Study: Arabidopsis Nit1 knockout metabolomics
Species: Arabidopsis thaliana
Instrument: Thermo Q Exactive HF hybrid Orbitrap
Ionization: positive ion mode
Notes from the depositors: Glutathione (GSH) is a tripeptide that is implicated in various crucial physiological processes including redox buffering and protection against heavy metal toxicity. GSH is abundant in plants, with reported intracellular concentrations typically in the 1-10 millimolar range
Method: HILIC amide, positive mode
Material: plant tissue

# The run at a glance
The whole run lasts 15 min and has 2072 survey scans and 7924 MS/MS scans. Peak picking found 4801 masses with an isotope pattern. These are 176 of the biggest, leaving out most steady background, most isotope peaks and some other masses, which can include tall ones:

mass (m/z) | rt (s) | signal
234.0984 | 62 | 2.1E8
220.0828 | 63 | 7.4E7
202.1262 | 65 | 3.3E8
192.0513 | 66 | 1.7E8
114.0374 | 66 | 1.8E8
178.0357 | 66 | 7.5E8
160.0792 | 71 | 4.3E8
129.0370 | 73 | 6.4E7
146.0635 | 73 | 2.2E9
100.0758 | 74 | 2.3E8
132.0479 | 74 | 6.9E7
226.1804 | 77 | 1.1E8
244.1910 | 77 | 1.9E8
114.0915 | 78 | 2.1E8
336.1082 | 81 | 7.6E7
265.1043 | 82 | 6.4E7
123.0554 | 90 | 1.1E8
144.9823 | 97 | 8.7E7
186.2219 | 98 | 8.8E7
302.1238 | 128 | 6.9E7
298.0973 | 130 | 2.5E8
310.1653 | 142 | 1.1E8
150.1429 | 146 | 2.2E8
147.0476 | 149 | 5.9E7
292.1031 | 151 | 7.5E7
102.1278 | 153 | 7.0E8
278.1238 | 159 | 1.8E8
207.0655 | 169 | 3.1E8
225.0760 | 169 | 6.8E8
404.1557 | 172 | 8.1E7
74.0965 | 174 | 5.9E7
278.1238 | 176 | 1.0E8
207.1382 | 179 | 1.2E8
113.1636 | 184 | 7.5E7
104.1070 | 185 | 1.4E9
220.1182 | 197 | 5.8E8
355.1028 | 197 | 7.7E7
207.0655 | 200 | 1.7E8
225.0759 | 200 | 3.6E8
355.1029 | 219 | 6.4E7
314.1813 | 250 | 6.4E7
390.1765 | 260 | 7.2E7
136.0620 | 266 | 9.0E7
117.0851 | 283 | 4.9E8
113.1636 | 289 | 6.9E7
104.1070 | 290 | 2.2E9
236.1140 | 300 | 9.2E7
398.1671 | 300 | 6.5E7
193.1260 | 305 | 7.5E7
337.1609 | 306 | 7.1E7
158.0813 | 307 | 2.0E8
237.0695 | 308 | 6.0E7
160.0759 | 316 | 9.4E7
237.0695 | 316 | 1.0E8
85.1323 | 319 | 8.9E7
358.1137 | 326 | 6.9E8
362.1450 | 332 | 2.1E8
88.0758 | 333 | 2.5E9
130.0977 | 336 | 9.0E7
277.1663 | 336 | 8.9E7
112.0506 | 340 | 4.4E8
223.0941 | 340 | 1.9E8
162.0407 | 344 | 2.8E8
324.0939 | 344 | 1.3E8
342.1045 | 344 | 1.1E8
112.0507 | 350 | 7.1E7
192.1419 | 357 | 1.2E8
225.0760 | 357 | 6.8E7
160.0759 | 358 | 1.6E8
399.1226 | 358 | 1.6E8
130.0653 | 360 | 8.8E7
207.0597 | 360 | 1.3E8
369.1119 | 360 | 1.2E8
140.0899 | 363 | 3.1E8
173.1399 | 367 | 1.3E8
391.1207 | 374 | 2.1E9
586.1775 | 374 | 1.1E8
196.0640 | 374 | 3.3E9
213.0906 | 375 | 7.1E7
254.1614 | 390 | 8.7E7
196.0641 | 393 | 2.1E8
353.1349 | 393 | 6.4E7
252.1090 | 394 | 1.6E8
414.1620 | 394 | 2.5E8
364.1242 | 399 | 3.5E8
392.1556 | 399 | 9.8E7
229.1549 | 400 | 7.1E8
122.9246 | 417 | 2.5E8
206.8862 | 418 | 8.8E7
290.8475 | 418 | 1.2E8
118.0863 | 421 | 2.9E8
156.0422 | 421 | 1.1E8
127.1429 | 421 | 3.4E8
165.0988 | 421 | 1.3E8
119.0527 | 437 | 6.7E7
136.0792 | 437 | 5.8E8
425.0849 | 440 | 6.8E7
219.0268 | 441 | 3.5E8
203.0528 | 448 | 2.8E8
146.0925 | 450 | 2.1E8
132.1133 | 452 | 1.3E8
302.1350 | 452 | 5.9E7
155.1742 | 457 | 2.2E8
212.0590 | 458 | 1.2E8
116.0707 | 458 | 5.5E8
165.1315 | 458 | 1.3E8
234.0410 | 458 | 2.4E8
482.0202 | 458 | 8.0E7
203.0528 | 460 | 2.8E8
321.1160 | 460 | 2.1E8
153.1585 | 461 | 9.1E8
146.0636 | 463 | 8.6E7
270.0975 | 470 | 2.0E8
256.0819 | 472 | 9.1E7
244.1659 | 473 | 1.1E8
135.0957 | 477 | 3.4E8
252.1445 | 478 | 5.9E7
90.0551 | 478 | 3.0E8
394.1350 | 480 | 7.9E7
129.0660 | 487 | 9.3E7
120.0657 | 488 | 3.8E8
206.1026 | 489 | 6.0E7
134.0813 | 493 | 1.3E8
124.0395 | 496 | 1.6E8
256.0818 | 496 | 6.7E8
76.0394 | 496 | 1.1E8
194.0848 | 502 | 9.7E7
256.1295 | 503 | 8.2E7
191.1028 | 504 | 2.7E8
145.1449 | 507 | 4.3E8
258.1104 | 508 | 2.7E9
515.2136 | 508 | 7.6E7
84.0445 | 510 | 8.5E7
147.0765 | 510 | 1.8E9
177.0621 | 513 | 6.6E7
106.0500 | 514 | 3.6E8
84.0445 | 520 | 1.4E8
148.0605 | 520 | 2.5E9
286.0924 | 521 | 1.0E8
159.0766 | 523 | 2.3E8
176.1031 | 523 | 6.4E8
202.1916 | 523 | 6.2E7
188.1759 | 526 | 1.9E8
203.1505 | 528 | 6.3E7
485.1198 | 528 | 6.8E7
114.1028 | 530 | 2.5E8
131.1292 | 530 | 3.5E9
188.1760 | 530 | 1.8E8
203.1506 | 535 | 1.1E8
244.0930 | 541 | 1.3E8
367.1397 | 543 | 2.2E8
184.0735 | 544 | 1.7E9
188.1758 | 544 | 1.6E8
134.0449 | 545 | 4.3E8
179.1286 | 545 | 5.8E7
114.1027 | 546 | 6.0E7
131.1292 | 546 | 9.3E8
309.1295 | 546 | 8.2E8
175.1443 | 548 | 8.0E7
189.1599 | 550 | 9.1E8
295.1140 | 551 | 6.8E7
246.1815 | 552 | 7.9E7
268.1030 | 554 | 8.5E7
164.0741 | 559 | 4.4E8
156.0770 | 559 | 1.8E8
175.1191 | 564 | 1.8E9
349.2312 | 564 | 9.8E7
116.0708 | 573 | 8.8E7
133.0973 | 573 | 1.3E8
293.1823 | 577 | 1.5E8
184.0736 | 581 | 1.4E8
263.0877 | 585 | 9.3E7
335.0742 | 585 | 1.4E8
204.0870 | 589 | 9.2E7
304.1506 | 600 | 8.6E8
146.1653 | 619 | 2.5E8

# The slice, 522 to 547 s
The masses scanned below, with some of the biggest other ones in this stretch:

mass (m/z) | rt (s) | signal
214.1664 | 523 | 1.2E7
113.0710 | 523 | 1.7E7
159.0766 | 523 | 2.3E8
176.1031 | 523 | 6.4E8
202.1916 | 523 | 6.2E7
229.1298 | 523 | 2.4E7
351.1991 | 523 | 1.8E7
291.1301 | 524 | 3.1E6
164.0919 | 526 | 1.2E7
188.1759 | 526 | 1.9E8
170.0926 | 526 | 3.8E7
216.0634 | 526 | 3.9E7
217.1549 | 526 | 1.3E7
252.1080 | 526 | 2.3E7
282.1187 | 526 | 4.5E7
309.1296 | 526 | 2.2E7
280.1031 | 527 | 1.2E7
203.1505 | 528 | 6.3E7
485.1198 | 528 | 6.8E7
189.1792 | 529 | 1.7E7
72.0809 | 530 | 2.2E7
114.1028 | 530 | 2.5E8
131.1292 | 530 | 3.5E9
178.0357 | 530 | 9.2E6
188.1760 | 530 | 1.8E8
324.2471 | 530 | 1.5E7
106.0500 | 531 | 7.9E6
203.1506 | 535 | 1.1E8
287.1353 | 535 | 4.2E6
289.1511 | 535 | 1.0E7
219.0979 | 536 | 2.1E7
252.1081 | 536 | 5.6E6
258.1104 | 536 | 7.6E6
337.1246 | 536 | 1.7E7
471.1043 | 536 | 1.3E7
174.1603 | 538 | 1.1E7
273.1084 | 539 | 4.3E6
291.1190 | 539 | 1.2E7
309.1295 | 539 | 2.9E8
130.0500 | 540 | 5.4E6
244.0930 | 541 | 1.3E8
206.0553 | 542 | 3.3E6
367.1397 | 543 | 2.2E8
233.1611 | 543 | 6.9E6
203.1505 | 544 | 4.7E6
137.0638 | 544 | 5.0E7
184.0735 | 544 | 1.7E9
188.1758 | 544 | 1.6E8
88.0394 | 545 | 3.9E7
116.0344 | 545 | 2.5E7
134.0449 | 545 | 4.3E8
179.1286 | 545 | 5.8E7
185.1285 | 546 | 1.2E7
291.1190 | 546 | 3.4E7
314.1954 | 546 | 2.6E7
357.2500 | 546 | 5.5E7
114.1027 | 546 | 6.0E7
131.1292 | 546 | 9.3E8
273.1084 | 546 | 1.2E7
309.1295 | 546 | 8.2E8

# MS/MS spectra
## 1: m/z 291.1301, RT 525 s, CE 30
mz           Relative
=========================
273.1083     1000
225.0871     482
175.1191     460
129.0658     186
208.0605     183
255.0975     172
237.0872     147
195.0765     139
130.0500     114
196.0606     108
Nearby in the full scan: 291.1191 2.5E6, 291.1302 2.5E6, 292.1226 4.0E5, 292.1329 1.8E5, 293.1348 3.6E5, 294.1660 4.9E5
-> By mass alone: 130.0500 C5H8NO3+, 129.0658 C5H9N2O2+. No confident formula. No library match.

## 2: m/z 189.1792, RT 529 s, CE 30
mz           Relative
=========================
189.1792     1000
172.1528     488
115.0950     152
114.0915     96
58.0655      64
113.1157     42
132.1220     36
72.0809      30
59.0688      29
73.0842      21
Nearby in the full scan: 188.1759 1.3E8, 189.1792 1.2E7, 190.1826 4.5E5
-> Composition C9H22N3O+; not identified further. What was isolated is the M+1 isotope of that ion.

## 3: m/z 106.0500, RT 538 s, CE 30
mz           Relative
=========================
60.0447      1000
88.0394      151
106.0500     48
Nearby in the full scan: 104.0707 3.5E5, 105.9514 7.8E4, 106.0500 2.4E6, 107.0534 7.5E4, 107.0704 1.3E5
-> Best structure, with high confidence: SERINE, NC(CO)C(=O)O (C3H7NO3, [M+H]+). (p = 0.92). Class: Carboxylic acids and derivatives.
Ranked candidates for C3H7NO3 [M+H]+:
SERINE, NC(CO)C(=O)O, p=0.92
not listed, p=0.08
Fragment ions:
106.0500 C3H8NO3+ (precursor)
88.0394 C3H6NO2+ (loss of H2O)
60.0447 C2H6NO+ (loss of CH2O2)

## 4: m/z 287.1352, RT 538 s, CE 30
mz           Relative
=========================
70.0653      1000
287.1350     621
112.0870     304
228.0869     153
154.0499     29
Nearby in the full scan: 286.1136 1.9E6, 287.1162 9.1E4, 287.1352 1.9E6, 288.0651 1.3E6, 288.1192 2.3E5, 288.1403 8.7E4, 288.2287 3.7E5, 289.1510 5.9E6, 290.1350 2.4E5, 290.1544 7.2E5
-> Composition C11H19N4O5+; not identified further. (p = 0.98). Class: Carboxylic acids and derivatives.
Fragment ions:
287.1350 C11H19N4O5+ (precursor)
228.0869 C10H14NO5+ (loss of CH5N3)
112.0870 C5H10N3+
70.0653 C4H8N+

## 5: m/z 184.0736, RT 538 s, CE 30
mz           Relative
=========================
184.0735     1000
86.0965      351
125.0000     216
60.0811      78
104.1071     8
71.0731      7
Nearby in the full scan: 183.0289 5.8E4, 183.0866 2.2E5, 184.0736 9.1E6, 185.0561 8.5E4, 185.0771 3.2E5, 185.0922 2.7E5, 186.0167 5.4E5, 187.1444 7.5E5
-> Composition C5H15NO4P+; not identified further. (p = 1.00).
Fragment ions:
184.0735 C5H15NO4P+ (precursor)
125.0000 C2H6O4P+ (loss of C3H9N)
86.0965 C5H12N+ (loss of H3PO4)
60.0811 C3H10N+

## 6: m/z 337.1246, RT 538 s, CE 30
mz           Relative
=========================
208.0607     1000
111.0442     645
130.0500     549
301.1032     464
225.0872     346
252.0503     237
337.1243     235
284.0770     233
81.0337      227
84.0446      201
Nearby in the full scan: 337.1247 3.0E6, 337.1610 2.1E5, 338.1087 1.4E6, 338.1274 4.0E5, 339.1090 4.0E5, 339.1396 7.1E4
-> Likely formula C12H20N2O9 ([M+H]+, ion C12H21N2O9+). (p = 0.98). Class: Carboxylic acids and derivatives.
Fragment ions:
337.1243 C12H21N2O9+ (precursor)
301.1032 C12H17N2O7+ (loss of 2 H2O)
284.0770 C12H14NO7+ (loss of 2 H2O + NH3)
252.0503 C11H10NO6+
225.0872 C10H13N2O4+
208.0607 C10H10NO4+
130.0500 C5H8NO3+
111.0442 C6H7O2+
84.0446 C4H6NO+
81.0337 C5H5O+

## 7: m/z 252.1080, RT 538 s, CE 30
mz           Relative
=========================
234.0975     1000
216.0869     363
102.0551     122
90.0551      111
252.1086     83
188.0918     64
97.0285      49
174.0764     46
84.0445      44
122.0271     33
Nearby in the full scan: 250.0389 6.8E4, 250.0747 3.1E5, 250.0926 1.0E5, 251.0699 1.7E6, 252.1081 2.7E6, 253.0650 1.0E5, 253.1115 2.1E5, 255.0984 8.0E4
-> Likely formula C9H17NO7 ([M+H]+, ion C9H18NO7+). (p = 0.99). Class: Carboxylic acids and derivatives.
Ranked candidates for C9H17NO7 [M+H]+:
N-(1-Deoxy-1-fructosyl)alanine, CC(NCC1(O)OC(CO)C(O)C1O)C(=O)O, p=0.21
N-(1-deoxy-fructopyranos-1-yl)-alanine betaine, CC(NCC1(O)OCC(O)C(O)C1O)C(=O)O, p=0.16
CC(NC(C=O)C(O)C(O)C(O)CO)C(=O)O, p=0.14
CC(NCC(=O)C(O)C(O)C(O)CO)C(=O)O, p=0.04
not listed, p=0.45
Fragment ions:
252.1086 C9H18NO7+ (precursor)
234.0975 C9H16NO6+ (loss of H2O)
216.0869 C9H14NO5+ (loss of 2 H2O)
188.0918 C8H14NO4+ (loss of CH2O2 + H2O)
174.0764 C7H12NO4+ (loss of C2H6O3)
102.0551 C4H8NO2+
97.0285 C5H5O2+
90.0551 C3H8NO2+
84.0445 C4H6NO+

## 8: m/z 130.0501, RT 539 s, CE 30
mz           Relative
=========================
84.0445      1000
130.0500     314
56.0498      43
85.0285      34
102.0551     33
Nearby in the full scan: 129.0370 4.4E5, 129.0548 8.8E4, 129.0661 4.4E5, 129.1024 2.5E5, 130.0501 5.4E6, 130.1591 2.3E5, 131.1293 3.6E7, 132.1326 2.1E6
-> Composition C5H8NO3+; not identified further. Possibly formed in the source. (p = 1.00).
Fragment ions:
130.0500 C5H8NO3+ (precursor)
84.0445 C4H6NO+ (loss of CH2O2)
56.0498 C3H6N+ (loss of C2H2O3)

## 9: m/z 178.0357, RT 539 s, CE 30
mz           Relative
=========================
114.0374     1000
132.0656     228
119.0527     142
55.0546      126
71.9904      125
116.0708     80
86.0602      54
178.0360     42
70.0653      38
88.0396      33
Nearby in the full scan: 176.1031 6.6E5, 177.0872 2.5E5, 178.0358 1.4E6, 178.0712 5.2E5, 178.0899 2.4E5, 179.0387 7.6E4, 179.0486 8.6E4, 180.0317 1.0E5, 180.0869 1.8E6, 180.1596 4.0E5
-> [M+H]+, C6H11NOS2, CS(=O)CCCCN=C=S, sulforaphane [level 2]. Compound class: Organosulfur compounds > Sulfoxides.
Fragment ions:
178.0360 C6H12NOS2+ (precursor)
119.0527 C5H11OS+ (loss of CHNS)
114.0374 C5H8NS+ (loss of CH4OS)
71.9904 C2H2NS+
55.0546 C4H7+

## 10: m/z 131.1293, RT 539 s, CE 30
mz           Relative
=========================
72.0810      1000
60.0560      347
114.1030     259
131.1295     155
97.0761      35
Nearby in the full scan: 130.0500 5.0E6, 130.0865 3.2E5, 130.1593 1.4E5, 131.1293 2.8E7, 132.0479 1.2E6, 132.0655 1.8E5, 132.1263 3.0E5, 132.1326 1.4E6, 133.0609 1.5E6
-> Composition C5H15N4+; not identified further. (p = 1.00). Class: Organonitrogen compounds. Possibly formed in the source.
Fragment ions:
131.1295 C5H15N4+ (precursor)
114.1030 C5H12N3+ (loss of NH3)
72.0810 C4H10N+ (loss of CH5N3)

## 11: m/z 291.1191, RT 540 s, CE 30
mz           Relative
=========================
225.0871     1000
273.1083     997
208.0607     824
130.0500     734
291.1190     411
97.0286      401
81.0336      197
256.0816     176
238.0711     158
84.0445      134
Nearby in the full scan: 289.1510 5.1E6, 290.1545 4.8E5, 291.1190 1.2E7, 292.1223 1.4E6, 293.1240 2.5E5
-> Composition C11H19N2O7+; not identified further. (p = 0.99). Class: Carboxylic acids and derivatives.
Fragment ions:
291.1190 C11H19N2O7+ (precursor)
273.1083 C11H17N2O6+ (loss of H2O)
256.0816 C11H14NO6+ (loss of H2O + NH3)
238.0711 C11H12NO5+ (loss of 2 H2O + NH3)
225.0871 C10H13N2O4+
208.0607 C10H10NO4+
130.0500 C5H8NO3+
97.0286 C5H5O2+
84.0445 C4H6NO+
81.0336 C5H5O+

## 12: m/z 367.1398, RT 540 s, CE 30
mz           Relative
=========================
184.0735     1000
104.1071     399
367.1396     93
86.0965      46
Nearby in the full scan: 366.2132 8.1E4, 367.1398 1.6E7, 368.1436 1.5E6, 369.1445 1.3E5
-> Composition C10H29N2O8P2+; not identified further. This ion alone may not settle the call. (p = 0.98).
Fragment ions:
367.1396 C10H29N2O8P2+ (precursor)
184.0735 C5H15NO4P+
104.1071 C5H14NO+
86.0965 C5H12N+

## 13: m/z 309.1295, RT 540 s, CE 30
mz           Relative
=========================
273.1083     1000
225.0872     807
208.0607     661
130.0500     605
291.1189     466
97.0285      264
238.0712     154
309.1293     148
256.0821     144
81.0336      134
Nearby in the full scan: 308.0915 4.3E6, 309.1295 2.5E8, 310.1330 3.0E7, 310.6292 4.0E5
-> Likely formula C11H20N2O8 ([M+H]+, ion C11H21N2O8+). (p = 1.00). Class: Carboxylic acids and derivatives.
Ranked candidates for C11H20N2O8 [M+H]+:
NC(=O)CCC(NCC(=O)C(O)C(O)C(O)CO)C(=O)O, p=0.45
NC(=O)CCC(NC(C=O)C(O)C(O)C(O)CO)C(=O)O (in silico), p=0.03
not listed, p=0.52
Fragment ions:
309.1293 C11H21N2O8+ (precursor)
291.1189 C11H19N2O7+ (loss of H2O)
273.1083 C11H17N2O6+ (loss of 2 H2O)
256.0821 C11H14NO6+ (loss of 2 H2O + NH3)
238.0712 C11H12NO5+
225.0872 C10H13N2O4+
208.0607 C10H10NO4+
130.0500 C5H8NO3+
97.0285 C5H5O2+
81.0336 C5H5O+

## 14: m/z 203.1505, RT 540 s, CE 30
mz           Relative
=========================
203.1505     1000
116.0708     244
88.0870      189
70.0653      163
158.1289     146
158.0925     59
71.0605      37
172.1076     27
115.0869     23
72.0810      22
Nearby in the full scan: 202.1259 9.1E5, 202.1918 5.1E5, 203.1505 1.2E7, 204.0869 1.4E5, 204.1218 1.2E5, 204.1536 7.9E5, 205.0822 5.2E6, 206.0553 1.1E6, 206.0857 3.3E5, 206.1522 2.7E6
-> Composition C8H19N4O2+; not identified further. (p = 1.00). Class: Carboxylic acids and derivatives. Possibly formed in the source.
Fragment ions:
203.1505 C8H19N4O2+ (precursor)
172.1076 C7H14N3O2+ (loss of CH5N)
158.1289 C7H16N3O+ (loss of CH3NO)
158.0925 C6H12N3O2+ (loss of C2H7N)
116.0708 C5H10NO2+ (loss of C3H9N3)
115.0869 C5H11N2O+ (loss of C3H8N2O)
88.0870 C3H10N3+
72.0810 C4H10N+
71.0605 C3H7N2+
70.0653 C4H8N+

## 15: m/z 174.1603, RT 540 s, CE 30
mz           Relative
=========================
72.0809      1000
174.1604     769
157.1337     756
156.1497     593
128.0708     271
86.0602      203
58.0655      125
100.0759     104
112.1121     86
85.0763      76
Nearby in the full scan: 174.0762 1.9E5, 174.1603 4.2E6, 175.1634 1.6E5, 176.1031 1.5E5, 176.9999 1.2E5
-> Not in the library, but it fragments like 3-hydroxypropionyl spermidine (NCCCNCCCCNC(=O)CCO) offset by -44.0262 = -C2H4O. (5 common, 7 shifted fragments) So [M+H]+ of C8H19N3O. The link is tentative.
Fragment ions:
174.1604 C8H20N3O+ (precursor)
157.1337 C8H17N2O+ (loss of NH3)
156.1497 C8H18N3+ (loss of H2O)
112.1121 C7H14N+ (loss of CH6N2O)
100.0759 C5H10NO+ (loss of C3H10N2)
86.0602 C4H8NO+ (loss of C4H12N2)
72.0809 C4H10N+
58.0655 C3H8N+

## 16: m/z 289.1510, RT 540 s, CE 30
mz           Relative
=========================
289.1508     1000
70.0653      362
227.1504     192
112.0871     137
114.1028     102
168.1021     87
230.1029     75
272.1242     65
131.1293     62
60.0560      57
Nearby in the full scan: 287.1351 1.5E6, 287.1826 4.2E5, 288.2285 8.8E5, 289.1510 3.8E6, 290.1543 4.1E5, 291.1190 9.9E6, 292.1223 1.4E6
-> Likely formula C11H20N4O5 ([M+H]+, ion C11H21N4O5+). (p = 0.87).
Fragment ions:
289.1508 C11H21N4O5+ (precursor)
272.1242 C11H18N3O5+ (loss of NH3)
230.1029 C10H16NO5+ (loss of CH5N3)
227.1504 C10H19N4O2+ (loss of CH2O3)
168.1021 C9H14NO2+
131.1293 C5H15N4+
114.1028 C5H12N3+
112.0871 C5H10N3+
70.0653 C4H8N+

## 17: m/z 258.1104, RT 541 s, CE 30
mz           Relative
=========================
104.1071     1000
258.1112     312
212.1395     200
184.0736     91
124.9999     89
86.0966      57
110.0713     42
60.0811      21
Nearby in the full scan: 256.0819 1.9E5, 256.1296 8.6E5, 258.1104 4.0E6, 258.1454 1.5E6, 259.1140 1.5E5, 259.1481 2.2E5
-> Glycero-3-phosphocholine, C8H21NO6P, [M]+, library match (level 2). SMILES C[N+](C)(C)CCOP(=O)(O)OCC(O)CO.
Fragment ions:
258.1112 C8H21NO6P+ (precursor)
184.0736 C5H15NO4P+ (loss of C3H6O2)
124.9999 C2H6O4P+
104.1071 C5H14NO+
86.0966 C5H12N+
60.0811 C3H10N+

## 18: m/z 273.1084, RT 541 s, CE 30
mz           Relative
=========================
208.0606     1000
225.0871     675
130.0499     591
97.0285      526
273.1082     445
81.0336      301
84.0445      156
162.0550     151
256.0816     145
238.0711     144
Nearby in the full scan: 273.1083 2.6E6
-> Appears at about the same time as scan 13, and together they fit one molecule, C11H20N2O8, as [M+H]+ there and [M+H-2H2O]+ here. The ion is then C11H17N2O6+.
Fragment ions:
273.1082 C11H17N2O6+ (precursor)
256.0816 C11H14NO6+ (loss of NH3)
238.0711 C11H12NO5+ (loss of H2O + NH3)
225.0871 C10H13N2O4+ (loss of CH4O2)
208.0606 C10H10NO4+
162.0550 C9H8NO2+
130.0499 C5H8NO3+
97.0285 C5H5O2+
84.0445 C4H6NO+
81.0336 C5H5O+

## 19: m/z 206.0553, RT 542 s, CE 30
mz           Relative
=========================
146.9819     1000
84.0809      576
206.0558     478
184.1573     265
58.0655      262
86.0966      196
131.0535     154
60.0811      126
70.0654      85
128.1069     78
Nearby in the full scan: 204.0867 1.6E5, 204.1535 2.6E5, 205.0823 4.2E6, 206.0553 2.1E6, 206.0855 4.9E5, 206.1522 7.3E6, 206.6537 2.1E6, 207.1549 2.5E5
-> [M+Na]+ of C5H14NO4P, probably Phosphocholine, C[N+](C)(C)CCOP(=O)([O-])O. (p = 0.72) The spectrum may be mixed.
Ranked candidates for C5H14NO4P [M+Na]+:
Phosphocholine, C[N+](C)(C)CCOP(=O)([O-])O, p=0.72
not listed, p=0.28
Fragment ions:
206.0558 C5H14NNaO4P+ (precursor)
146.9819 C2H5NaO4P+ (loss of C3H9N)
86.0966 C5H12N+
84.0809 C5H10N+
70.0654 C4H8N+
60.0811 C3H10N+ protonated trimethylamine
58.0655 C3H8N+ dimethyliminium

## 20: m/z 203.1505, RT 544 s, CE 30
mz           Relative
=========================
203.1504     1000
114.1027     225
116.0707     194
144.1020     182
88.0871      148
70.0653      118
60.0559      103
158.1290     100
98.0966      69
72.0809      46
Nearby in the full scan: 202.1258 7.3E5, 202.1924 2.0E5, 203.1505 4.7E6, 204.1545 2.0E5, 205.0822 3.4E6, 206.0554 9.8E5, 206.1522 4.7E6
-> Composition C8H19N4O2+; not identified further. (p = 1.00). Class: Carboxylic acids and derivatives. Possibly formed in the source.
Fragment ions:
203.1504 C8H19N4O2+ (precursor)
158.1290 C7H16N3O+ (loss of CH3NO)
144.1020 C7H14NO2+ (loss of CH5N3)
116.0707 C5H10NO2+ (loss of C3H9N3)
114.1027 C5H12N3+ (loss of C3H7NO2)
98.0966 C6H12N+
88.0871 C3H10N3+
72.0809 C4H10N+
70.0653 C4H8N+

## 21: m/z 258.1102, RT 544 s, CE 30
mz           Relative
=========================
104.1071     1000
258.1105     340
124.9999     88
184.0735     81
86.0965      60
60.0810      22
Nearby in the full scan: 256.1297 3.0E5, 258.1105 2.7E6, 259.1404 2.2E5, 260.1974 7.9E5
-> C8H21NO6P, seen as [M]+. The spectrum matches Glycero-3-phosphocholine, C[N+](C)(C)CCOP(=O)(O)OCC(O)CO (MSI level 2). Regioisomers cannot be ruled out by MS2. Belongs to Lipids and lipid-like molecules > Glycerophospholipids.
Fragment ions:
258.1105 C8H21NO6P+ (precursor)
184.0735 C5H15NO4P+ (loss of C3H6O2)
124.9999 C2H6O4P+
104.1071 C5H14NO+
86.0965 C5H12N+
60.0810 C3H10N+

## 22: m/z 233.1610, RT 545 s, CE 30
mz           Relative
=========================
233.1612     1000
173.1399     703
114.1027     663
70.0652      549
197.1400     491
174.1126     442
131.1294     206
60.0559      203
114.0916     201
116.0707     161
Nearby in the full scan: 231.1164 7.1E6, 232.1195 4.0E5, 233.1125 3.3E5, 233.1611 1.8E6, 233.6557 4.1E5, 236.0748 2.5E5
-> Likely formula C9H20N4O3 ([M+H]+, ion C9H21N4O3+). (p = 0.92).
Ranked candidates for C9H20N4O3 [M+H]+:
N=C(N)NCCCCNC(=O)CC(O)CO (in silico), p=0.21
not listed, p=0.79
Fragment ions:
233.1612 C9H21N4O3+ (precursor)
197.1400 C9H17N4O+ (loss of 2 H2O)
174.1126 C8H16NO3+ (loss of CH5N3)
173.1399 C7H17N4O+ (loss of C2H4O2)
131.1294 C5H15N4+
116.0707 C5H10NO2+
114.1027 C5H12N3+
114.0916 C6H12NO+
70.0652 C4H8N+

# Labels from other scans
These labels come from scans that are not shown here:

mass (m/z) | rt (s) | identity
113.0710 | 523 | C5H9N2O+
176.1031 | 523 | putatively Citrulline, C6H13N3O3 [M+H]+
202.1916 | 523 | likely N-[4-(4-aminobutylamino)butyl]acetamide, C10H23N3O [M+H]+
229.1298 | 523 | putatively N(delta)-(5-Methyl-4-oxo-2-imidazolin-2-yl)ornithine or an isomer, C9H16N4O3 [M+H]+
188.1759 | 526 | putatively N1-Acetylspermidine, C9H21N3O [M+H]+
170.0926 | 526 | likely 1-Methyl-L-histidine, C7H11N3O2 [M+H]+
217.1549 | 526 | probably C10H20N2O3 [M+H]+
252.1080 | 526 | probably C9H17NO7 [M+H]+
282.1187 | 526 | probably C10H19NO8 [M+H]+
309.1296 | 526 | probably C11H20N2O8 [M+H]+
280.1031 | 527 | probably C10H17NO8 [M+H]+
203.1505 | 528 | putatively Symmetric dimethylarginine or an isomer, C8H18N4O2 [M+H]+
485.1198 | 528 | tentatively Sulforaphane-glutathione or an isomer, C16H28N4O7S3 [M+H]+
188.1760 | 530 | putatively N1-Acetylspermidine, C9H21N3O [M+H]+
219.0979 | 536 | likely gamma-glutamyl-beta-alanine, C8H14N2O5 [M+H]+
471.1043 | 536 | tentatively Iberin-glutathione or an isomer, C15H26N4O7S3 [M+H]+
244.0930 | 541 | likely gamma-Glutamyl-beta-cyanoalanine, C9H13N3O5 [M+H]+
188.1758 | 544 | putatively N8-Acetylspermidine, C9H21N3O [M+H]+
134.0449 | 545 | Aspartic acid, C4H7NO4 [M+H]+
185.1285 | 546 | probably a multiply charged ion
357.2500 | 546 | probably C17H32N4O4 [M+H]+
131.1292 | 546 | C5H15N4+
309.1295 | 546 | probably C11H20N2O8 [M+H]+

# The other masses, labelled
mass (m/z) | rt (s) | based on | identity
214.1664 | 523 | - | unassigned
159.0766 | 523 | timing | probably [M+H-NH3]+ of the molecule that gives 176.1031 (putatively Citrulline)
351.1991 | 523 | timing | probably [2M+H]+ of the molecule that gives 176.1031 (putatively Citrulline)
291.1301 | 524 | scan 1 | unassigned
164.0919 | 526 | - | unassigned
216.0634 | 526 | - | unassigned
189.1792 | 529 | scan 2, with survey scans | probably an isotope peak of 188.1760
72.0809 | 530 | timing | probably an in-source fragment of the molecule that gives 131.1292 (C5H15N4+)
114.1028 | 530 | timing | probably an in-source fragment of the molecule that gives 131.1292 (C5H15N4+)
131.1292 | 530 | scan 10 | C5H15N4+
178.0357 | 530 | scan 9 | putatively sulforaphane, C6H11NOS2 [M+H]+
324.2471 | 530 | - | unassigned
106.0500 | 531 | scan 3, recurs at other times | SERINE, C3H7NO3 [M+H]+ (perhaps background, or a peak's tail)
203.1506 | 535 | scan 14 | C8H19N4O2+
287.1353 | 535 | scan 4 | C11H19N4O5+
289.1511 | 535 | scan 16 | probably C11H20N4O5 [M+H]+
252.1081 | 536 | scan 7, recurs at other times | probably C9H17NO7 [M+H]+ (perhaps background, or a peak's tail)
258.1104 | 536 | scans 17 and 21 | putatively Glycero-3-phosphocholine, C8H21NO6P [M]+
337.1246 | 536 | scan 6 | probably C12H20N2O9 [M+H]+
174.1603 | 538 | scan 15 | probably C8H19N3O [M+H]+
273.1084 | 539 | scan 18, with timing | probably [M+H-2H2O]+ of the molecule that gives 309.1295 (C11H20N2O8)
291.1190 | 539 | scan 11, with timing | probably [M+H-H2O]+ of the molecule that gives 309.1295 (C11H20N2O8)
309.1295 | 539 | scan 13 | probably C11H20N2O8 [M+H]+
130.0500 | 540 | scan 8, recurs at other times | C5H8NO3+ (perhaps background, or a peak's tail)
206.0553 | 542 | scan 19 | likely Phosphocholine, C5H14NO4P [M+Na]+ (the spectrum may be mixed)
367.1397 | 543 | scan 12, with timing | probably [2M+H]+ of the molecule that gives 206.0553 (likely Phosphocholine)
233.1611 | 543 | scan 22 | probably C9H20N4O3 [M+H]+
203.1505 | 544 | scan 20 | C8H19N4O2+
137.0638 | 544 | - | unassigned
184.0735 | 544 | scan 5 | C5H15NO4P+
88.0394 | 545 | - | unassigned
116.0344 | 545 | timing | probably [M+H-H2O]+ of the molecule that gives 134.0449 (Aspartic acid)
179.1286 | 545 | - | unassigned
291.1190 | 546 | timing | probably [M+H-H2O]+ of the molecule that gives 309.1295 (C11H20N2O8)
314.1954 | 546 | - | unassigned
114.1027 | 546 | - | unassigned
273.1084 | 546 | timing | probably [M+H-2H2O]+ of the molecule that gives 309.1295 (C11H20N2O8)

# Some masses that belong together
- At 523 s, 3 masses probably come from one molecule, putatively Citrulline (C6H13N3O3): 176.1031 [M+H]+, 351.1991 [2M+H]+ and 159.0766 [M+H-NH3]+.
- At 539 s, 3 masses probably come from one molecule, C11H20N2O8: 309.1295 [M+H]+, 291.1190 [M+H-H2O]+ and 273.1084 [M+H-2H2O]+.
- At 542 s, 2 masses probably come from one molecule, likely Phosphocholine (C5H14NO4P): 206.0553 [M+Na]+ and 367.1397 [2M+H]+.
- At 545 s, 2 masses probably come from one molecule, Aspartic acid (C4H7NO4): 134.0449 [M+H]+ and 116.0344 [M+H-H2O]+.
- At 546 s, 3 masses probably come from one molecule, C11H20N2O8: 309.1295 [M+H]+, 291.1190 [M+H-H2O]+ and 273.1084 [M+H-2H2O]+.